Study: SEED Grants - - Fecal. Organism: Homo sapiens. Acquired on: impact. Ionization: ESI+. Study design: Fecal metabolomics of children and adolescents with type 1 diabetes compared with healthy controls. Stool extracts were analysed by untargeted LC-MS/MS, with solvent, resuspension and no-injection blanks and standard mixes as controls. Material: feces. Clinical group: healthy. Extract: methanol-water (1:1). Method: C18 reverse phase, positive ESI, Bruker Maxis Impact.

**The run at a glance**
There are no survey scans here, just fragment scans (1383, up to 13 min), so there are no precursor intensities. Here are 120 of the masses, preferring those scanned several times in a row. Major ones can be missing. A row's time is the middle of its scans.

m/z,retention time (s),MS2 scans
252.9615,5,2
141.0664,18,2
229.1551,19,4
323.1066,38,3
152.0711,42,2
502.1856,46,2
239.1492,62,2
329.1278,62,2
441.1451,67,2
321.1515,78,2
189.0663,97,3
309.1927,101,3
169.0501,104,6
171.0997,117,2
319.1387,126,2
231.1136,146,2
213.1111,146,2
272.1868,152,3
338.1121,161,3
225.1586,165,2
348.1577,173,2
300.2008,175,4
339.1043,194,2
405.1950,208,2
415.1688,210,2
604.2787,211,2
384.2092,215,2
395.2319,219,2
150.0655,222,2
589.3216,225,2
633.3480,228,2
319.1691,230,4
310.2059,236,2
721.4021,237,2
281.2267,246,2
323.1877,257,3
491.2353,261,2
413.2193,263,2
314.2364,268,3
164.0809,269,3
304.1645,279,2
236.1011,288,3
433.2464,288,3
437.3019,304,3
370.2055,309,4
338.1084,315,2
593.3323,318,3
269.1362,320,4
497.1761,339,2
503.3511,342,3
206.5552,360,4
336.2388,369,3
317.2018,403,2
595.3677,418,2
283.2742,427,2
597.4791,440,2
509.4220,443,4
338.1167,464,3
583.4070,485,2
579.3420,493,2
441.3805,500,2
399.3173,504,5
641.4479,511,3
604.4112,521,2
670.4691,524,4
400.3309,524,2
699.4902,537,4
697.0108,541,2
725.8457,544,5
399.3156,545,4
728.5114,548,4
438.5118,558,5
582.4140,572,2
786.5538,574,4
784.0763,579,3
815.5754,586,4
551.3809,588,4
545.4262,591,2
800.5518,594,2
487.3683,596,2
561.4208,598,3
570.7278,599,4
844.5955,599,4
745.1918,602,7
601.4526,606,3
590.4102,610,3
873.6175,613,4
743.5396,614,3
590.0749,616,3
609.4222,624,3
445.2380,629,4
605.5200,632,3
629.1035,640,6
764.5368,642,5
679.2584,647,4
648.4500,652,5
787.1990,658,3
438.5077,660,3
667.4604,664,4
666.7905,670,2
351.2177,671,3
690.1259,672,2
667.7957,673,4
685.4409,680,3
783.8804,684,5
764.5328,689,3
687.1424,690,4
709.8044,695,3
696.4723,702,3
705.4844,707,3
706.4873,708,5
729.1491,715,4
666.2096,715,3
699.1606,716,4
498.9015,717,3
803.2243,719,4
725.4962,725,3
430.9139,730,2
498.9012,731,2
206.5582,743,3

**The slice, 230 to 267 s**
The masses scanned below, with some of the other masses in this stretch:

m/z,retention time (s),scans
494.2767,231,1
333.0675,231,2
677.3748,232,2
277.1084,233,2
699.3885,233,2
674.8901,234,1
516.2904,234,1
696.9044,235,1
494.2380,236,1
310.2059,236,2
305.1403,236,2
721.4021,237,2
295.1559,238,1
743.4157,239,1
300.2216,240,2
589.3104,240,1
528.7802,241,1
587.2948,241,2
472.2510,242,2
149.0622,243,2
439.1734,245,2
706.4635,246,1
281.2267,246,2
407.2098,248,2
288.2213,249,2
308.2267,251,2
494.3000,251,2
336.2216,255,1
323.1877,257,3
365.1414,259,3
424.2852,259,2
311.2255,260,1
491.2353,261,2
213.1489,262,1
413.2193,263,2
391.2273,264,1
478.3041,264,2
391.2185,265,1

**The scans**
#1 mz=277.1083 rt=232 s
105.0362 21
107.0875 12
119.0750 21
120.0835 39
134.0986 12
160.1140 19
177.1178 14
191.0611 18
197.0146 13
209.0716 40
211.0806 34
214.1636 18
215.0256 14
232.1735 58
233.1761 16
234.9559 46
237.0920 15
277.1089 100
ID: Reads as inorganic or metal-containing ion. This scan alone may not settle the call.

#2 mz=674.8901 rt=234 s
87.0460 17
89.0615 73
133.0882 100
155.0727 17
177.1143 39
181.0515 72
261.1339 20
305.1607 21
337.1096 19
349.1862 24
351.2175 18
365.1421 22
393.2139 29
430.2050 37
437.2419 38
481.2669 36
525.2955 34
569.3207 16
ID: By mass alone: 89.0615 C4H9O2+, 87.0460 C4H7O2+. Possible markers: 89.0615 (polyethylene glycol unit).

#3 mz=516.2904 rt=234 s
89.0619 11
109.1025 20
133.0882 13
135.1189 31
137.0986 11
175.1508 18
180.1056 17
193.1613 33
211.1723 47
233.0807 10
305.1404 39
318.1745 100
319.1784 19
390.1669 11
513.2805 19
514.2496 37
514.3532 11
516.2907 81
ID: By mass alone: 135.1189 C10H15+, 109.1025 C8H13+.

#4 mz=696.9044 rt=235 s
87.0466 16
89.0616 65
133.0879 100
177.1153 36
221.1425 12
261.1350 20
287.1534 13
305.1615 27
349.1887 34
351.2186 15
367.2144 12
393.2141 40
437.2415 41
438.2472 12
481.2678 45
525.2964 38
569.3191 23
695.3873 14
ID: By mass alone: 89.0616 C4H9O2+. Possible markers: 89.0616 (polyethylene glycol unit).

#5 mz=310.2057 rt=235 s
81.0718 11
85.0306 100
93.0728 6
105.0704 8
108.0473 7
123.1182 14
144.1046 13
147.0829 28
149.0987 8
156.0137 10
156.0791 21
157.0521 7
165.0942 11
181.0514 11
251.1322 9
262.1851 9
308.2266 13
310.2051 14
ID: Ion formula probably C17H28NO4+. This scan alone may not settle the call. Much of the strong signal is not assigned to this ion.

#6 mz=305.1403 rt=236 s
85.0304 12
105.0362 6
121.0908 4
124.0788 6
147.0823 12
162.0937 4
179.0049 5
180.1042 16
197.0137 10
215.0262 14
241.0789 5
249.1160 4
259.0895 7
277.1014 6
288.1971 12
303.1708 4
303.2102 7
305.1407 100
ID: By mass alone: 85.0304 C4H5O2+.

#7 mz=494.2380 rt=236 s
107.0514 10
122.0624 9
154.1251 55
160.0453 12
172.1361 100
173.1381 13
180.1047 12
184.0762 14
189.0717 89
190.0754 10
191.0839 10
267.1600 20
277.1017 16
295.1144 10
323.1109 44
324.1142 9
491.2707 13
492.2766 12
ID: Ion formula probably C25H36NO9+. This scan alone may not settle the call. Much of the strong signal is not assigned to this ion.

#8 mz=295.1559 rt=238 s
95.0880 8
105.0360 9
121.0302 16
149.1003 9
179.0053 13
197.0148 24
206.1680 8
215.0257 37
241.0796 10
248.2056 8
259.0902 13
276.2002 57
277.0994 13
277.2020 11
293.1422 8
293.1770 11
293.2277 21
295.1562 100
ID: Ion formula probably C16H23O5+. This scan alone may not settle the call. Much of the strong signal is not assigned to this ion.

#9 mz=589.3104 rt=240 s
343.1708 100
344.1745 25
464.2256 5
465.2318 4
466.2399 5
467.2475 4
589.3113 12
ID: [M+H]+ of C33H40N4O6; best candidate, uncertain: C=CC1=C(C)C(CC2=NC(=Cc3[nH]c(CC4NC(=O)C(C)=C4CC)c(C)c3CCC(=O)O)C(CCC(=O)O)=C2C)NC1=O.
Peak formulas, by exact mass: 465.2318 C28H33O6+; 464.2256 C31H30NO3+; 343.1708 C24H23O2+
Chance of each structure for C33H40N4O6 [M+H]+: C=CC1=C(C)C(CC2=NC(=Cc3[nH]c(CC4NC(=O)C(C)=C4CC)c(C)c3CCC(=O)O)C(CCC(=O)O)=C2C)NC1=O: 0.59; not listed: 0.41

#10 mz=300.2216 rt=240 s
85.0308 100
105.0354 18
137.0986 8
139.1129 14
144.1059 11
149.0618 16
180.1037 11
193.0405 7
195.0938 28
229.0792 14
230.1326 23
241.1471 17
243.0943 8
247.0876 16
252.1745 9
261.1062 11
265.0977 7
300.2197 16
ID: Neutral losses: C3H9N to 241.1471.

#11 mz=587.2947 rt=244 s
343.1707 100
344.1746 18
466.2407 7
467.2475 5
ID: C33H39N4O6+; most likely C33H38N4O6 as [M+H]+. No structure assigned.
Peak formulas, by exact mass: 466.2407 C31H32NO3+; 343.1707 C24H23O2+
Chance of each structure for C33H38N4O6 [M+H]+: C=CC1=C(C)C(Cc2[nH]c(C=C3N=C(CC4NC(=O)C(C)=C4C=C)C(C)=C3CCC(=O)O)c(CCC(=O)O)c2C)NC1=O (in silico): 0.13; not listed: 0.87

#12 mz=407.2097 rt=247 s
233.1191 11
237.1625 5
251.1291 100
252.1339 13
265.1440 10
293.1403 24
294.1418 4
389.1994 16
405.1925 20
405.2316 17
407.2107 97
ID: Neutral losses: H2O to 389.1994. Candidate ion formulas, none certain: C23H27N4O3+, score 0.26.

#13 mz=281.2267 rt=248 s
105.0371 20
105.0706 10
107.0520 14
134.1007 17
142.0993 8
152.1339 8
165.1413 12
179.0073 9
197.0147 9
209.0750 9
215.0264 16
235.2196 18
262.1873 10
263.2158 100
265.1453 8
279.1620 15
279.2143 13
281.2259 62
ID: Neutral losses: H2O to 263.2158, CH2O2 to 235.2196.

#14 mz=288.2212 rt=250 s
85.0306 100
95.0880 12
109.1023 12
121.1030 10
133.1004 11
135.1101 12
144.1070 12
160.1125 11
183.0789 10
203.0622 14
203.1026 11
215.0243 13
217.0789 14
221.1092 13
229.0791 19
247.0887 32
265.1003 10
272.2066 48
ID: By mass alone: 109.1023 C8H13+.

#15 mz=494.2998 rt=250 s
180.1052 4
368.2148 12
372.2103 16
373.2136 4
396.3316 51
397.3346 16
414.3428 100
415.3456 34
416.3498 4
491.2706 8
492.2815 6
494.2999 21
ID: C27H44NO5S+; most likely C27H43NO5S as [M+H]+. No structure assigned.

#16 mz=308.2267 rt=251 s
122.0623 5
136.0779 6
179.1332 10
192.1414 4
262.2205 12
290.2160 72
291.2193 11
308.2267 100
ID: Neutral losses: H2O to 290.2160, CH2O2 to 262.2205. Candidate ion formulas, none certain: C15H34NO3S+, score 0.14.

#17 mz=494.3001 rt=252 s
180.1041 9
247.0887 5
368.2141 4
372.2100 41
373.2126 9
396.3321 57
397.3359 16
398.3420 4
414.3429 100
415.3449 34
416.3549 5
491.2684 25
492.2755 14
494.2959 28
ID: Ion formula probably C27H44NO5S+. This scan alone may not settle the call. Much of the strong signal is not assigned to this ion.

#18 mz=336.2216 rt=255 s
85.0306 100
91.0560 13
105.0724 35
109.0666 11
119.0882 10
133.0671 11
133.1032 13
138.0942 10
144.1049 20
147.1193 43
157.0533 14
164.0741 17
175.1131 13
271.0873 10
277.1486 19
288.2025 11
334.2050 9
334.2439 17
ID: Neutral losses: C3H9N to 277.1486. By mass alone: 109.0666 C7H9O+.

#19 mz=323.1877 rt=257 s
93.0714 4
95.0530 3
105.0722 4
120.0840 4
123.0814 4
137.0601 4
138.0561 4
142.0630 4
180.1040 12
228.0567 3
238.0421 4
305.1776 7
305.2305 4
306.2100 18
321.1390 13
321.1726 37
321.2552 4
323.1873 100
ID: Ion formula probably C16H28NaO5+. This scan alone may not settle the call.

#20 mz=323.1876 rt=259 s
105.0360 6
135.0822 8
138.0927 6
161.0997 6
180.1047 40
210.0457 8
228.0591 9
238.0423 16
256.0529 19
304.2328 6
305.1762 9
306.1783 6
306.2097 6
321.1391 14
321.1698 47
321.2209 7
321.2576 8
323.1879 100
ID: Neutral losses: H2O to 305.1762.

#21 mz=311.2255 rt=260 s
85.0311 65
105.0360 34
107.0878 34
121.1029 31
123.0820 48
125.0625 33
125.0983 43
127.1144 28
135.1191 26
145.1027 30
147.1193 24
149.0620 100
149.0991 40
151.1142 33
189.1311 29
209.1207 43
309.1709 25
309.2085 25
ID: Ion formula probably C18H31O4+. This scan alone may not settle the call. Much of the strong signal is not assigned to this ion.

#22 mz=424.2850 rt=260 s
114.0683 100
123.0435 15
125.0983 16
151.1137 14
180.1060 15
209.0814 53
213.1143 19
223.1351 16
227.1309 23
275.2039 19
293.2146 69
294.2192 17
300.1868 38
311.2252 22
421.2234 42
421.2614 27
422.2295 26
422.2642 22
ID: By mass alone: 151.1137 C10H15O+.

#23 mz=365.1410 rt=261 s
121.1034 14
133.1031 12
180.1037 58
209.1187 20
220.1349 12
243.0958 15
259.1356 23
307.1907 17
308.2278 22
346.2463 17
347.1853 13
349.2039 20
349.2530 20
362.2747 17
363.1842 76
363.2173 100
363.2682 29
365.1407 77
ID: Ion formula probably C20H22NaO5+. This scan alone may not settle the call.

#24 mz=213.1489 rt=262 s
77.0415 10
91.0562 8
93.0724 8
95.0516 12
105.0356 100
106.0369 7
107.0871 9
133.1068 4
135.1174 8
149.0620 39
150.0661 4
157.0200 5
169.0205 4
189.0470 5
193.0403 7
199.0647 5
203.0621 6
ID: Ion formula probably C12H21O3+. This scan alone may not settle the call.
Peak formulas, by exact mass: 135.1174 C10H15+ (C2H6O3 lost); 107.0871 C8H11+; 105.0356 C7H5O+; 91.0562 C7H7+

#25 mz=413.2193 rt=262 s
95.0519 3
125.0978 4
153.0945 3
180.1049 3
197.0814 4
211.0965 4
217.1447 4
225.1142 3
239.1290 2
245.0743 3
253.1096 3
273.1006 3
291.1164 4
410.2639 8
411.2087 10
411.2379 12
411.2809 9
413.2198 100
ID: Ion formula probably C19H34NaO8+. This ion alone may not settle the call.

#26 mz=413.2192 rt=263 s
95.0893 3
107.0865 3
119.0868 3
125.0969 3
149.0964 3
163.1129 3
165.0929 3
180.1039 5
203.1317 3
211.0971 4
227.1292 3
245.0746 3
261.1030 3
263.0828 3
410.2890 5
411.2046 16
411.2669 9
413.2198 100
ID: Ion formula probably C19H34NaO8+. This ion alone may not settle the call.

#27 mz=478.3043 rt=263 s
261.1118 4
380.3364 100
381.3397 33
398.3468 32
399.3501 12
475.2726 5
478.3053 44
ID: Candidate ion formulas, none certain: C27H45NO4P+, score 0.54. If right, neutral C27H44NO4P, [M+H]+. Assuming C27H45NO4P+: assigned product ions: 398.3468 C27H44NO+, 380.3364 C27H42N+.

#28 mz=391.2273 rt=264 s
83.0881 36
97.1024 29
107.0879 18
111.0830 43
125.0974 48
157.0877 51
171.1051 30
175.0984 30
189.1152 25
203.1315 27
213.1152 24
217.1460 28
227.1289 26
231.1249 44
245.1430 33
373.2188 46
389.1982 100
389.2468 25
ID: Neutral losses: H2O to 373.2188. By mass alone: 97.1024 C7H13+.

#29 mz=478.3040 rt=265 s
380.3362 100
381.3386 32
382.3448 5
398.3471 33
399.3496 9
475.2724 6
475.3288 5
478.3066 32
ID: Ion formula probably C27H44NO4S+.
Peak formulas, by exact mass: 398.3471 C27H44NO+ (SO3 lost); 380.3362 C27H42N+ (H2O4S lost)

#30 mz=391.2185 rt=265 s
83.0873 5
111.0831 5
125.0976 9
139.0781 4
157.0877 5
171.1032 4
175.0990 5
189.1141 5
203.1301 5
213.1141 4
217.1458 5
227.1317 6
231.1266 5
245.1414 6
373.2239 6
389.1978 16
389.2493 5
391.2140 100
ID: By mass alone: 83.0873 C6H11+.

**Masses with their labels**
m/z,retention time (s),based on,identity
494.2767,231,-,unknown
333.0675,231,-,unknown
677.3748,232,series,"likely a PEG-type polymer or detergent, in a series with steps of C2H4O"
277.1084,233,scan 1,probably an inorganic or metal-containing ion
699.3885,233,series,"likely a PEG-type polymer or detergent, in a series with steps of C2H4O"
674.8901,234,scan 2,unknown
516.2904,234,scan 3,unknown
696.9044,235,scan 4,unknown
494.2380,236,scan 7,tentatively C25H36NO9+ (the spectrum may be mixed)
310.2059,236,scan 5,tentatively C17H28NO4+ (the spectrum may be mixed)
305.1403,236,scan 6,unknown
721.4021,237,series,"likely a PEG-type polymer or detergent, in a series with steps of C2H4O"
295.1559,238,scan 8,tentatively C16H23O5+ (the spectrum may be mixed)
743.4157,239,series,"likely a PEG-type polymer or detergent, in a series with steps of C2H4O"
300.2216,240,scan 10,unknown
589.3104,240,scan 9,"tentatively C=CC1=C(C)C(CC2=NC(=Cc3[nH]c(CC4NC(=O)C(C)=C4CC)c(C)c3CCC(=O)O)C(CCC(=O)O)=C2C)NC1=O, C33H40N4O6 [M+H]+"
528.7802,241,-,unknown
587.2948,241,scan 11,probably C33H38N4O6 [M+H]+
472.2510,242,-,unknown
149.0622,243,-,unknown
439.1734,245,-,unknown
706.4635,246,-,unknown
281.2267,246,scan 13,unknown
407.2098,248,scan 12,unknown
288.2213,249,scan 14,unknown
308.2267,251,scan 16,unknown
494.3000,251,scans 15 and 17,probably C27H43NO5S [M+H]+
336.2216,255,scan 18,unknown
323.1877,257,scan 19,tentatively C16H28NaO5+
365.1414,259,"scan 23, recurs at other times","tentatively C20H22NaO5+ (perhaps background, or a peak's tail)"
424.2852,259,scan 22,unknown
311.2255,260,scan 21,tentatively C18H31O4+ (the spectrum may be mixed)
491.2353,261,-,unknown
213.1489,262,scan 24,tentatively C12H21O3+
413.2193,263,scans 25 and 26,tentatively C19H34NaO8+
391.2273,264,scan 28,unknown
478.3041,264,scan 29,tentatively C27H44NO4S+
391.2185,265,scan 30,unknown